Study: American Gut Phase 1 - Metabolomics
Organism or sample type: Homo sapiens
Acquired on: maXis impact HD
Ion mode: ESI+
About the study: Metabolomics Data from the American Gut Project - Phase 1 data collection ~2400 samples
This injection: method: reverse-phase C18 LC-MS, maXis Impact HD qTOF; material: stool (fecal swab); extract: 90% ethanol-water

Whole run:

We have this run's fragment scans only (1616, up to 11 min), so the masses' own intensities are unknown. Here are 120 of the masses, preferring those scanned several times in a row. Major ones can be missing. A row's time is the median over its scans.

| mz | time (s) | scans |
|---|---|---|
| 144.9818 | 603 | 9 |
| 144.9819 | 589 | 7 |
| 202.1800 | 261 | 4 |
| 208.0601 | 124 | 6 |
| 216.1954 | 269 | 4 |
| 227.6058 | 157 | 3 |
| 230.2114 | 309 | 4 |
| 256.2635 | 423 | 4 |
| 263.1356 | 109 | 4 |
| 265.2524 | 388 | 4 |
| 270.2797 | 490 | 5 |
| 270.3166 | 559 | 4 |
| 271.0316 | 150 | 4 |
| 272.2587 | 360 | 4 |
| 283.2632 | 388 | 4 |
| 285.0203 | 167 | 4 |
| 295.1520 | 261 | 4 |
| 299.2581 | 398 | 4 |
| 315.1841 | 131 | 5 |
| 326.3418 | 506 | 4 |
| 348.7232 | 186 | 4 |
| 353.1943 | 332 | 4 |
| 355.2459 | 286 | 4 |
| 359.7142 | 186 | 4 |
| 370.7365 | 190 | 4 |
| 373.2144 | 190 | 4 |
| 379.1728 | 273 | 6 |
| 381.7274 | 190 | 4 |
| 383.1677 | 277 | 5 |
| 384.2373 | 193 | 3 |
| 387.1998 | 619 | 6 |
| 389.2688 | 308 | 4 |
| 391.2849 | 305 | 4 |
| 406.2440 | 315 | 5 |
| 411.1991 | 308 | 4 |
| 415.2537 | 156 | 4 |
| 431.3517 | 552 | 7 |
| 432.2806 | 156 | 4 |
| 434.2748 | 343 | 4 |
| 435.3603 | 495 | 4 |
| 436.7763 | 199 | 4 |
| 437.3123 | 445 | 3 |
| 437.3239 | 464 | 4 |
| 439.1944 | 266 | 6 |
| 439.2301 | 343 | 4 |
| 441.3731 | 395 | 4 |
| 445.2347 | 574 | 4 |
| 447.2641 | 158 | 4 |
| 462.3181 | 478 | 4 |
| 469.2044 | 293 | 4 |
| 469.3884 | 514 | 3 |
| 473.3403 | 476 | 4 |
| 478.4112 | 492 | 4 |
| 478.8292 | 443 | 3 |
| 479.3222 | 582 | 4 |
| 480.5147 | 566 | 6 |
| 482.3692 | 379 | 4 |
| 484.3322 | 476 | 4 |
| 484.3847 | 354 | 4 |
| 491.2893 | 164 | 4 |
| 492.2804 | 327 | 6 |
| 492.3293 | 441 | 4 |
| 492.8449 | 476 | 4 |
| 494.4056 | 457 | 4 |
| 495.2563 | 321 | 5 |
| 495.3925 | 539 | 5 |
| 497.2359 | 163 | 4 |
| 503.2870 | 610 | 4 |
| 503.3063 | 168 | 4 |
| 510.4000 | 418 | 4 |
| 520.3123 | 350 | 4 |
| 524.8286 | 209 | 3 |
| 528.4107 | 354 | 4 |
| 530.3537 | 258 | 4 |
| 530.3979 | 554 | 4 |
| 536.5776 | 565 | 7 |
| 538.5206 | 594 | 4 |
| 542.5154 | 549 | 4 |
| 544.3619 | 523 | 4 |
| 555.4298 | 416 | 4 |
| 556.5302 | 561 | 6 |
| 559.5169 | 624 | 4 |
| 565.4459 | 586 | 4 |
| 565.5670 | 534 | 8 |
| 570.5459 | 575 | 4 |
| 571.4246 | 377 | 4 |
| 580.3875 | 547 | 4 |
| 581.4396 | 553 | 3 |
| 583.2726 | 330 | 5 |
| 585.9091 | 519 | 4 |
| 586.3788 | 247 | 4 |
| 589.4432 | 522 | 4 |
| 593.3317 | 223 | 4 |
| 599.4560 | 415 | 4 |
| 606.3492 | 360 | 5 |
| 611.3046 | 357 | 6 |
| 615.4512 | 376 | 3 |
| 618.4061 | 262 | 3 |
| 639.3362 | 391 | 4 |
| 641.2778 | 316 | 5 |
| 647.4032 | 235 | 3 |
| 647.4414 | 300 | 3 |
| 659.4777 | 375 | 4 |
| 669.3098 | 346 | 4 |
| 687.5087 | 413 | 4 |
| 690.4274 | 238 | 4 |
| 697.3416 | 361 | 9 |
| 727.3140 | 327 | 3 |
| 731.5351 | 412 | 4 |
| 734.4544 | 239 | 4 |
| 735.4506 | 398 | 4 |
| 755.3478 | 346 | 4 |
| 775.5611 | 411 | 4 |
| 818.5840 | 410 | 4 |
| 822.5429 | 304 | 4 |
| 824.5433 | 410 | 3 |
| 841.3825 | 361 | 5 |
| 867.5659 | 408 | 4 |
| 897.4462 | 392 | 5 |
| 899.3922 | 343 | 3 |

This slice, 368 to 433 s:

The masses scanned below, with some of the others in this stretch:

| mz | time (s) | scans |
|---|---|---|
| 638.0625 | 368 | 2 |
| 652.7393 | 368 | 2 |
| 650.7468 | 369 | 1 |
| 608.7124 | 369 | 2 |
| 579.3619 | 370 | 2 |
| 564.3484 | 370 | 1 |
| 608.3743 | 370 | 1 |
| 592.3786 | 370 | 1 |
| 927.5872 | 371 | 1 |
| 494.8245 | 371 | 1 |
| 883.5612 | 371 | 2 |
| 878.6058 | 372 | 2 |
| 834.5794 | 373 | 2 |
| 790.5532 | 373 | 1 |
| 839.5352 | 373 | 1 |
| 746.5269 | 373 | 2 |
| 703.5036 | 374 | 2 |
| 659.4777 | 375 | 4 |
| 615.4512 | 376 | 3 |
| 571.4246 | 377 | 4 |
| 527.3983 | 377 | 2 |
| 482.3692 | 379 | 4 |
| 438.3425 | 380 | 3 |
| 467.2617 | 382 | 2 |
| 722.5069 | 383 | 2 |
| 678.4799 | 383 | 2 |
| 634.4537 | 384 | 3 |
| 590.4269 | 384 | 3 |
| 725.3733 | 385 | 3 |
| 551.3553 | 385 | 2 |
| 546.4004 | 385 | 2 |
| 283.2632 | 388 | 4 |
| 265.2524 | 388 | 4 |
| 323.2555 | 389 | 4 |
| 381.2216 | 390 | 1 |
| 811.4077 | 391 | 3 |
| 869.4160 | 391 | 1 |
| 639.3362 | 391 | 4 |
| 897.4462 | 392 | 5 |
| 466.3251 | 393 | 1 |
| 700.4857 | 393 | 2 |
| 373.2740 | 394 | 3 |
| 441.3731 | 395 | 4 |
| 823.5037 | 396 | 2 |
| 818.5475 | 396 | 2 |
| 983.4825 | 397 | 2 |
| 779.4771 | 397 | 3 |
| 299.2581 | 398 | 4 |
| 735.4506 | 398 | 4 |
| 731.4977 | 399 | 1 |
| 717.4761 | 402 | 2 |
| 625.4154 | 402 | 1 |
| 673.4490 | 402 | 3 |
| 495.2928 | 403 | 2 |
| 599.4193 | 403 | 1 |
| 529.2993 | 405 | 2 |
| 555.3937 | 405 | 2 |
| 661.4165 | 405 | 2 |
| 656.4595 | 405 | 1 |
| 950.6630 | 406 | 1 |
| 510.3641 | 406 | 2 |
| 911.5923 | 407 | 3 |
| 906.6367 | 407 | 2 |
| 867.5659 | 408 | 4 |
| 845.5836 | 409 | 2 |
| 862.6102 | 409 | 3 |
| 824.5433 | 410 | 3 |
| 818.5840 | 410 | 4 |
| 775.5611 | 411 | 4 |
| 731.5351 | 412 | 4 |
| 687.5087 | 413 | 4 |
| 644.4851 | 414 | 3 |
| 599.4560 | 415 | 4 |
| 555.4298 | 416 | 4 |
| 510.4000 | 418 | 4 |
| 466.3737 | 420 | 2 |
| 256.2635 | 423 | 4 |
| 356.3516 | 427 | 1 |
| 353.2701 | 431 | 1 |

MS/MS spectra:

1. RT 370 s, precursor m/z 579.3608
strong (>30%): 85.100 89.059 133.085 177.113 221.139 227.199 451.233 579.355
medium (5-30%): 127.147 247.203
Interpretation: Small ions: 127.147 C9H19+, 89.059 C4H9O2+, 85.100 C6H13+. Possible markers: 89.059 (polyethylene glycol unit). No confident formula. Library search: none.

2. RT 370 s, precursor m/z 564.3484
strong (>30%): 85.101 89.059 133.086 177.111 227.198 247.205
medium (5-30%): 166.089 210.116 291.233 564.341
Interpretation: Small ions: 89.059 C4H9O2+, 85.101 C6H13+. Possible markers: 89.059 (polyethylene glycol unit). No confident formula. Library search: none.

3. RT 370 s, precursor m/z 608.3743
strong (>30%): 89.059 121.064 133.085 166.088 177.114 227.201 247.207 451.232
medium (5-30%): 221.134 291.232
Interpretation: Small ions: 89.059 C4H9O2+. Possible markers: 89.059 (polyethylene glycol unit). No confident formula. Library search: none.

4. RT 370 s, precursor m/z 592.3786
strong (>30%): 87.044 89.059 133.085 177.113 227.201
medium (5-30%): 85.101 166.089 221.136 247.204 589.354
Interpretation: Small ions: 89.059 C4H9O2+, 87.044 C4H7O2+, 85.101 C6H13+. Possible markers: 89.059 (polyethylene glycol unit). No confident formula. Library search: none.

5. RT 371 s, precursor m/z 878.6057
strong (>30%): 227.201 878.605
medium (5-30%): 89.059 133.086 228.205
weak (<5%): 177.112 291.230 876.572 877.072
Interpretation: Likely CCCCCCCCCCCC(=O)OCCOCCOCCOCCOCCOCCOCCOCCOCCOCCOCCOCCOCCOCCOCCO or a close isomer (C42H84O17, [M+NH4]+). Likely class: Fatty Acyls.
Peaks: 89.059 C4H9O2+; 133.086 C6H13O3+; 177.112 C8H17O4+; 227.201 C14H27O2+; 878.605 precursor

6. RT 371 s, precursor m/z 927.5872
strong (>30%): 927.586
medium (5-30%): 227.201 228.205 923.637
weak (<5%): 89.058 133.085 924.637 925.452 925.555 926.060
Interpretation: Best ion formula, uncertain: C44H88NaO18+. This scan alone may not settle the call.

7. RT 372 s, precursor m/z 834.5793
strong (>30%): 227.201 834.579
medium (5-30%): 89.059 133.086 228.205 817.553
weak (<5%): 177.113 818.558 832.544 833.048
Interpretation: Likely CCCCCCCCCCCC(=O)OCCOCCOCCOCCOCCOCCOCCOCCOCCOCCOCCOCCOCCOCCO or a close isomer (C40H80O16, [M+NH4]+). Likely class: Fatty Acyls.
Peaks: 89.059 C4H9O2+; 133.086 C6H13O3+; 227.201 C14H27O2+; 817.553 C40H81O16+ (NH3 lost); 834.579 precursor

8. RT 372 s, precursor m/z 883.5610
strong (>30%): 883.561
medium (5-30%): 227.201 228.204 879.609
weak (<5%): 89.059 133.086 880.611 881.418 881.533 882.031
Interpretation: Appears at about the same time as scan 5, and the two masses fit one molecule, C42H84O17, as [M+NH4]+ there and [M+Na]+ here. [M+Na]+ of C42H84O17; a weak lead is CCCCCCCCCCCC(=O)OCCOCCOCCOCCOCCOCCOCCOCCOCCOCCOCCOCCOCCOCCOCCO or something close to it.

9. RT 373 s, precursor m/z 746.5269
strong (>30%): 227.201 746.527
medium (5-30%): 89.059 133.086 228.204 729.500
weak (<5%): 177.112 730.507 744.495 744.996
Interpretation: Likely CCCCCCCCCCCC(=O)OCCOCCOCCOCCOCCOCCOCCOCCOCCOCCOCCOCCO or a close isomer (C36H72O14, [M+NH4]+). Likely class: Fatty Acyls.
Peaks: 89.059 C4H9O2+; 133.086 C6H13O3+; 177.112 C8H17O4+; 227.201 C14H27O2+; 729.500 C36H73O14+ (NH3 lost); 746.527 precursor

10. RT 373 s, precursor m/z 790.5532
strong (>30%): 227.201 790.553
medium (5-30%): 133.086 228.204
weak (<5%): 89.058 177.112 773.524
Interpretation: Likely CCCCCCCCCCCC(=O)OCCOCCOCCOCCOCCOCCOCCOCCOCCOCCOCCOCCOCCO or a close isomer (C38H76O15, [M+NH4]+). Likely class: Fatty Acyls.
Peaks: 133.086 C6H13O3+; 227.201 C14H27O2+; 773.524 C38H77O15+ (NH3 lost); 790.553 precursor

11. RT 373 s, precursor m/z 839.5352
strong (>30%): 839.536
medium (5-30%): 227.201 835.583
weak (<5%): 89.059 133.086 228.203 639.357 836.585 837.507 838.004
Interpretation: Comes out with scan 7, and together they fit one molecule, C40H80O16, as [M+NH4]+ there and [M+Na]+ here. [M+Na]+ of C40H80O16; a weak lead is CCCCCCCCCCCC(=O)OCCOCCOCCOCCOCCOCCOCCOCCOCCOCCOCCOCCOCCOCCO or something close to it.

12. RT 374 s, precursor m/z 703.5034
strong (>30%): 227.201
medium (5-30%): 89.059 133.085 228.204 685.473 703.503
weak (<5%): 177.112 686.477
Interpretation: Likely formula C34H68O13 ([M+NH4]+, ion C34H72NO13+). What was isolated is the M+1 isotope of that ion.

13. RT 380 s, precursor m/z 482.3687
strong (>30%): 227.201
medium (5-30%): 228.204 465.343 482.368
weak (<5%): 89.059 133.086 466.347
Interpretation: Likely CCCCCCCCCCCC(=O)OCCOCCOCCOCCOCCOCCO or a close isomer (C24H48O8, [M+NH4]+). Likely class: Fatty Acyls.
Peaks: 227.201 C14H27O2+; 465.343 C24H49O8+ (NH3 lost); 482.368 precursor

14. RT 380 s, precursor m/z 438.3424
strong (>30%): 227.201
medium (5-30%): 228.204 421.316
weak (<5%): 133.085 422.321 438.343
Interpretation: Likely CCCCCCCCCCCC(=O)OCCOCCOCCOCCOCCO or a close isomer (C22H44O7, [M+NH4]+). Likely class: Fatty Acyls.
Peaks: 227.201 C14H27O2+; 421.316 C22H45O7+ (NH3 lost); 438.343 precursor

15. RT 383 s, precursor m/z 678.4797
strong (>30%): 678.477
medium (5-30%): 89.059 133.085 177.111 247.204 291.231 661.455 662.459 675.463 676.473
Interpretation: Likely formula C35H64O11 ([M+NH4]+, ion C35H68NO11+).

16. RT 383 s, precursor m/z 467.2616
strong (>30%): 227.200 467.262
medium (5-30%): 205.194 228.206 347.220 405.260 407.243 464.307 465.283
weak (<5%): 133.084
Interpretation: Likely formula C23H40O8 ([M+Na]+, ion C23H40NaO8+).
Peaks: 205.194 C15H25+; 227.200 C14H27O2+; 405.260 C22H38NaO5+ (CH2O3 lost); 407.243 C23H35O6+; 467.262 precursor

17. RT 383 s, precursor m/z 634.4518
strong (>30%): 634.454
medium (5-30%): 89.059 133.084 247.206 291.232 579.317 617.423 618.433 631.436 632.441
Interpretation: The ion is C33H64NO10+. This scan alone may not settle the call.

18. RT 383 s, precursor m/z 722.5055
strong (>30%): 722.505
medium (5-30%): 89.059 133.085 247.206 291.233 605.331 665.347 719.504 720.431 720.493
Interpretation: The ion is C37H72NO12+. This scan alone may not settle the call.

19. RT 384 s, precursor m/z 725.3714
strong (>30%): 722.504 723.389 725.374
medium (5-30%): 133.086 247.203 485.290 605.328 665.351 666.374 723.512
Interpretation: Best ion formula, uncertain: C35H58NaO14+. This scan alone may not settle the call.

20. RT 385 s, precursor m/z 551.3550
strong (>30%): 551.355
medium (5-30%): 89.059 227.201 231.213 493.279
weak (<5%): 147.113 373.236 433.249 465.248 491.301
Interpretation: Best ion formula, uncertain: C31H51O8+. This scan alone may not settle the call.
Peaks: 227.201 C14H27O2+; 373.236 C23H33O4+ (C8H18O4 lost); 465.248 C25H37O8+ (C6H14 lost); 491.301 C28H43O7+ (C3H8O lost); 493.279 C27H41O8+ (C4H10 lost); 551.355 precursor

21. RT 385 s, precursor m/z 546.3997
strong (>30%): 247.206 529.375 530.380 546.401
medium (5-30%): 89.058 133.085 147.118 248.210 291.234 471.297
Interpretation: The ion is C29H56NO8+. This scan alone may not settle the call.
Candidates for C29H52O8 [M+NH4]+, with the chance of each: CCCCCCCCCc1ccc(OCCOCCOCCOCCOCCOCCOCCO)cc1: 31%; CC(C)CCCCCCc1ccc(OCCOCCOCCOCCOCCOCCOCCO)cc1: 6%; other: 63%
Peaks: 247.206 C17H27O+; 529.375 C29H53O8+ (NH3 lost); 546.401 precursor

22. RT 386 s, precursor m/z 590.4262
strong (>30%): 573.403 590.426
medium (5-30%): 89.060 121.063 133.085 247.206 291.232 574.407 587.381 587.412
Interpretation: The ion is C31H60NO9+. This scan alone may not settle the call.

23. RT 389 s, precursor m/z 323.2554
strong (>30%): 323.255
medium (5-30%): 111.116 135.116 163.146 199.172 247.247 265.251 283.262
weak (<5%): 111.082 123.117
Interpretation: Best ion formula, uncertain: C18H36NaO3+.
Peaks: 111.116 C8H15+; 123.117 C9H15+; 283.262 C18H35O2+ (HNaO lost); 323.255 precursor

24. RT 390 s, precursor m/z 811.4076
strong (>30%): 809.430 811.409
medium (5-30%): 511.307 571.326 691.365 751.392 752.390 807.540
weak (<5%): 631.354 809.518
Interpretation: Best ion formula, uncertain: C41H63O16+. This scan alone may not settle the call.

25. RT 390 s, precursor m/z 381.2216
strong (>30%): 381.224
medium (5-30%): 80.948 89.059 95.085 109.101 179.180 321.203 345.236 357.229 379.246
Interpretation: Small ions: 109.101 C8H13+, 95.085 C7H11+, 89.059 C4H9O2+. Possible markers: 89.059 (polyethylene glycol unit). No confident formula. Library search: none.

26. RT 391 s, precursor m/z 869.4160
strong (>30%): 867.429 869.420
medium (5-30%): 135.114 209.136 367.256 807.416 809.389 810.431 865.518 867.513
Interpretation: No confident formula. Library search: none.

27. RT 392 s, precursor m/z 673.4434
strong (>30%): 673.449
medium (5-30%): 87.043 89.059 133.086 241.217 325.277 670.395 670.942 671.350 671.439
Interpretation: Small ions: 89.059 C4H9O2+, 87.043 C4H7O2+. Possible markers: 89.059 (polyethylene glycol unit). No confident formula. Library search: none.

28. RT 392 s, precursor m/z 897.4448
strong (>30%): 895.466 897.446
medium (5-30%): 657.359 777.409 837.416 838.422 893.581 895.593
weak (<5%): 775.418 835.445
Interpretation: Best ion formula, uncertain: C43H70NaO18+. This scan alone may not settle the call.

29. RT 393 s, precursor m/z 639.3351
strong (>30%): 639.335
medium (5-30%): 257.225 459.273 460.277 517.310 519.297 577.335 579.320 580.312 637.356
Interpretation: Best ion formula, uncertain: C31H52NaO12+.
Peaks: 459.273 C25H40NaO6+ (C6H12O6 lost); 460.277 C25H41NaO6+•; 517.310 C28H46NaO7+ (C3H6O5 lost); 519.297 C29H43O8+; 577.335 C30H50NaO9+ (CH2O3 lost); 639.335 precursor

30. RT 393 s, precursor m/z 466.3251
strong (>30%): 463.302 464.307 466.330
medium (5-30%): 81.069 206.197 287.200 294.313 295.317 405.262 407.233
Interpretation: No confident formula. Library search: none.

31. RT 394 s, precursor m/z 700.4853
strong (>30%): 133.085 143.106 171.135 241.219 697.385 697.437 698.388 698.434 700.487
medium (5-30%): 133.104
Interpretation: Best ion formula, uncertain: C34H70NO13+. This scan alone may not settle the call. Some main peaks are unassigned, so the spectrum may be mixed.

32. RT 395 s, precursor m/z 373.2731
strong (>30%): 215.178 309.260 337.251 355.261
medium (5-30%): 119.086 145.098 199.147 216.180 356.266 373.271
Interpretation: The ion is C24H37O3+. This scan alone may not settle the call.
Peaks: 119.086 C9H11+; 199.147 C15H19+ (C9H18O3 lost); 215.178 C16H23+ (C8H14O3 lost); 337.251 C24H33O+ (2 H2O lost); 355.261 C24H35O2+ (H2O lost); 373.271 precursor

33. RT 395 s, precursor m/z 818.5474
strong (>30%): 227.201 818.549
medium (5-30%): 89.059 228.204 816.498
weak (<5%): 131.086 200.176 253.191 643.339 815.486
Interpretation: Likely formula C39H76O16 ([M+NH4]+, ion C39H80NO16+). This scan alone may not settle the call.
Peaks: 89.059 C4H9O2+; 227.201 C14H27O2+; 818.549 precursor

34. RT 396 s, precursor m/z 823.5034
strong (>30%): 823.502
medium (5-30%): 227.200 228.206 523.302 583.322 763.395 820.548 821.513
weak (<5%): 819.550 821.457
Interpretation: Appears at about the same time as scan 33, and the two masses fit one molecule, C39H76O16, as [M+NH4]+ there and [M+Na]+ here. That would make the ion C39H76NaO16+.

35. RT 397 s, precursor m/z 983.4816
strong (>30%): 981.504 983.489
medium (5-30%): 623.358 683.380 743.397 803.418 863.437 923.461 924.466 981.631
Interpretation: Losses from the precursor: C2H4O2 to 923.461, C6H12O6 to 803.418. No confident formula. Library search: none.

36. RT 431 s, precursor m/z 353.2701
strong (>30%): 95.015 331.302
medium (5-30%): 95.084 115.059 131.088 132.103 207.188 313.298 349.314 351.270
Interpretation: Small ions: 132.103 C6H14NO2+, 95.084 C7H11+. No confident formula. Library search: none.

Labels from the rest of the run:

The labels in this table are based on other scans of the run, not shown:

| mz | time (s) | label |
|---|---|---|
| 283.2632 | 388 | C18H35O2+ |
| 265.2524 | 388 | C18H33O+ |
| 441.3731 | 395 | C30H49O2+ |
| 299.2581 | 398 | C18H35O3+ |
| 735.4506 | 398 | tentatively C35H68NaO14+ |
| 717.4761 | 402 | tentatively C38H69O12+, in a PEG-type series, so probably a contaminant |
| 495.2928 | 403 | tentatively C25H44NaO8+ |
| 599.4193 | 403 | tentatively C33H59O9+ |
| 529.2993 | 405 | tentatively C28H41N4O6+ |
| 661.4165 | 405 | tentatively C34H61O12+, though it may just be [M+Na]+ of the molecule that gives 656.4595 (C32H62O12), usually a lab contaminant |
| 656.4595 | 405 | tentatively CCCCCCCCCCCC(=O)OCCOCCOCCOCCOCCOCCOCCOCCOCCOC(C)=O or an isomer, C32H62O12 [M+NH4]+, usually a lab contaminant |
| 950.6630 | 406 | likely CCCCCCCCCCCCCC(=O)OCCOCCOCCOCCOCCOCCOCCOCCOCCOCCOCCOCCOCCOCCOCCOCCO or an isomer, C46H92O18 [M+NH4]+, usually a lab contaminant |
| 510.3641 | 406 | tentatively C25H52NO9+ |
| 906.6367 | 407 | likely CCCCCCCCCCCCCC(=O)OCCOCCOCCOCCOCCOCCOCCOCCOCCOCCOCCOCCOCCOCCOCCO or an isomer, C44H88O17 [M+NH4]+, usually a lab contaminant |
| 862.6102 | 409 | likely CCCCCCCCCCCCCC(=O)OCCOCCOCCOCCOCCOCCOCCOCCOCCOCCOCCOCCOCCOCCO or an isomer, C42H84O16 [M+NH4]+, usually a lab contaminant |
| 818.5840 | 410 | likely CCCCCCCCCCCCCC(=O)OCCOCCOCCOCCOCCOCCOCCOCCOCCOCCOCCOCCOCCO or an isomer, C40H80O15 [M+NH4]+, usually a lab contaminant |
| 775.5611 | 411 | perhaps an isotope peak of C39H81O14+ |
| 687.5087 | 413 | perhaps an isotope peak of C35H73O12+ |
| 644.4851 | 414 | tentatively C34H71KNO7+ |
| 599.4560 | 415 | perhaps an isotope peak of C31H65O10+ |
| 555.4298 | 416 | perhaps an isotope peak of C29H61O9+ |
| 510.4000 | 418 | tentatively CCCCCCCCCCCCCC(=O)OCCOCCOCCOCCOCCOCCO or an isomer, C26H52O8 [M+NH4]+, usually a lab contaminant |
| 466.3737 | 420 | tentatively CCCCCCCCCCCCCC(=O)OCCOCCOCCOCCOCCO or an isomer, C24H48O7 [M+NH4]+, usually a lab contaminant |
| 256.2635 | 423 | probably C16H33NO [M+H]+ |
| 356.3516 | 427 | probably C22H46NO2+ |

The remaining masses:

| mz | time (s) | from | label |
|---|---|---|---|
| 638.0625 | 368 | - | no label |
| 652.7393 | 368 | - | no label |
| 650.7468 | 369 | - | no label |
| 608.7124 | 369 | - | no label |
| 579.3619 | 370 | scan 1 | no label |
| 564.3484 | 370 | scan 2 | no label |
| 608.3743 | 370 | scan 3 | no label |
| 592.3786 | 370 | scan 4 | no label |
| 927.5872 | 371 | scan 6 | tentatively C44H88NaO18+ |
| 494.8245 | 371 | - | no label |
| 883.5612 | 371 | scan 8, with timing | probably [M+Na]+ of the molecule that gives 878.6058 (C42H84O17), usually a lab contaminant |
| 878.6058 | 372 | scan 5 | likely CCCCCCCCCCCC(=O)OCCOCCOCCOCCOCCOCCOCCOCCOCCOCCOCCOCCOCCOCCOCCO or an isomer, C42H84O17 [M+NH4]+, usually a lab contaminant |
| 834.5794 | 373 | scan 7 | likely CCCCCCCCCCCC(=O)OCCOCCOCCOCCOCCOCCOCCOCCOCCOCCOCCOCCOCCOCCO or an isomer, C40H80O16 [M+NH4]+, usually a lab contaminant |
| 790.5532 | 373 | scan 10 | likely CCCCCCCCCCCC(=O)OCCOCCOCCOCCOCCOCCOCCOCCOCCOCCOCCOCCOCCO or an isomer, C38H76O15 [M+NH4]+, usually a lab contaminant |
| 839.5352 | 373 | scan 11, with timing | probably [M+Na]+ of the molecule that gives 834.5794 (C40H80O16), usually a lab contaminant |
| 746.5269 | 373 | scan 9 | likely CCCCCCCCCCCC(=O)OCCOCCOCCOCCOCCOCCOCCOCCOCCOCCOCCOCCO or an isomer, C36H72O14 [M+NH4]+, usually a lab contaminant |
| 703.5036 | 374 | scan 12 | perhaps an isotope peak of C34H72NO13+, in a PEG-type series, so probably a contaminant |
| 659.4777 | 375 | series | likely an ethoxylated polymer, in a series with steps of C2H4O |
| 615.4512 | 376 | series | likely an ethoxylated polymer, in a series with steps of C2H4O |
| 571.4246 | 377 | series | likely an ethoxylated polymer, in a series with steps of C2H4O |
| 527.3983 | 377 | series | likely an ethoxylated polymer, in a series with steps of C2H4O |
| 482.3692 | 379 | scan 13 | likely CCCCCCCCCCCC(=O)OCCOCCOCCOCCOCCOCCO or an isomer, C24H48O8 [M+NH4]+, usually a lab contaminant |
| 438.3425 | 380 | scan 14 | likely CCCCCCCCCCCC(=O)OCCOCCOCCOCCOCCO or an isomer, C22H44O7 [M+NH4]+, usually a lab contaminant |
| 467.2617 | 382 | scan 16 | probably C23H40O8 [M+Na]+ |
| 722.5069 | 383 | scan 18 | probably C37H72NO12+, in a PEG-type series, so probably a contaminant |
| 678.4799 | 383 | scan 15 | probably C35H64O11 [M+NH4]+, in a PEG-type series, so probably a contaminant |
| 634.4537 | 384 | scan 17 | probably C33H64NO10+, in a PEG-type series, so probably a contaminant |
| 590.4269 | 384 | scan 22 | probably C31H60NO9+, in a PEG-type series, so probably a contaminant |
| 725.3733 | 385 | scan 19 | tentatively C35H58NaO14+ |
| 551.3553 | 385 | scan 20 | tentatively C31H51O8+ |
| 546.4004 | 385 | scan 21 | probably C29H56NO8+, in a PEG-type series, so probably a contaminant |
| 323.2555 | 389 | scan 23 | tentatively C18H36NaO3+ |
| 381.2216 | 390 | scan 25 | no label |
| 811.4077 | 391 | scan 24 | tentatively C41H63O16+ |
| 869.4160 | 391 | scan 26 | no label |
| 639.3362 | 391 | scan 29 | tentatively C31H52NaO12+ |
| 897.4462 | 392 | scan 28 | tentatively C43H70NaO18+ |
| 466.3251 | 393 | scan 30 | no label |
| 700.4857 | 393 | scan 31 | tentatively C34H70NO13+ (the spectrum may be mixed) |
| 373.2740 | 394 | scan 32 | probably C24H37O3+ |
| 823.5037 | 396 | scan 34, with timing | probably [M+Na]+ of the molecule that gives 818.5475 (C39H76O16) |
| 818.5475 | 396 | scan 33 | probably C39H76O16 [M+NH4]+ |
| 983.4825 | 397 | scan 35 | no label |
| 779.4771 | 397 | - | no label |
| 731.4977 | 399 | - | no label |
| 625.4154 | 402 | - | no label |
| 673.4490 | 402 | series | likely an ethoxylated polymer, in a series with steps of C2H4O |
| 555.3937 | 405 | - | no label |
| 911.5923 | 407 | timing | probably [M+Na]+ of the molecule that gives 906.6367 (C44H88O17), usually a lab contaminant |
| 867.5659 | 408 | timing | probably [M+Na]+ of the molecule that gives 862.6102 (C42H84O16), usually a lab contaminant |
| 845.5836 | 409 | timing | probably [M+H]+ of the molecule that gives 862.6102 (C42H84O16), usually a lab contaminant |
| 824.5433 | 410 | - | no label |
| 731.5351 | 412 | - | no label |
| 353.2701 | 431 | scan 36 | no label |

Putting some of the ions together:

- At 372 s, 2 masses probably come from one molecule, likely CCCCCCCCCCCC(=O)OCCOCCOCCOCCOCCOCCOCCOCCOCCOCCOCCOCCOCCOCCOCCO or an isomer (C42H84O17), usually a lab contaminant: 878.6058 [M+NH4]+ and 883.5612 [M+Na]+.
- At 373 s, 2 masses probably come from one molecule, likely CCCCCCCCCCCC(=O)OCCOCCOCCOCCOCCOCCOCCOCCOCCOCCOCCOCCOCCOCCO or an isomer (C40H80O16), usually a lab contaminant: 834.5794 [M+NH4]+ and 839.5352 [M+Na]+.
- At 396 s, 2 masses probably come from one molecule, C39H76O16: 818.5475 [M+NH4]+ and 823.5037 [M+Na]+.
- At 407 s, 2 masses probably come from one molecule, likely CCCCCCCCCCCCCC(=O)OCCOCCOCCOCCOCCOCCOCCOCCOCCOCCOCCOCCOCCOCCOCCO or an isomer (C44H88O17), usually a lab contaminant: 906.6367 [M+NH4]+ and 911.5923 [M+Na]+.
- At 409 s, 3 masses probably come from one molecule, likely CCCCCCCCCCCCCC(=O)OCCOCCOCCOCCOCCOCCOCCOCCOCCOCCOCCOCCOCCOCCO or an isomer (C42H84O16), usually a lab contaminant: 862.6102 [M+NH4]+, 845.5836 [M+H]+ and 867.5659 [M+Na]+.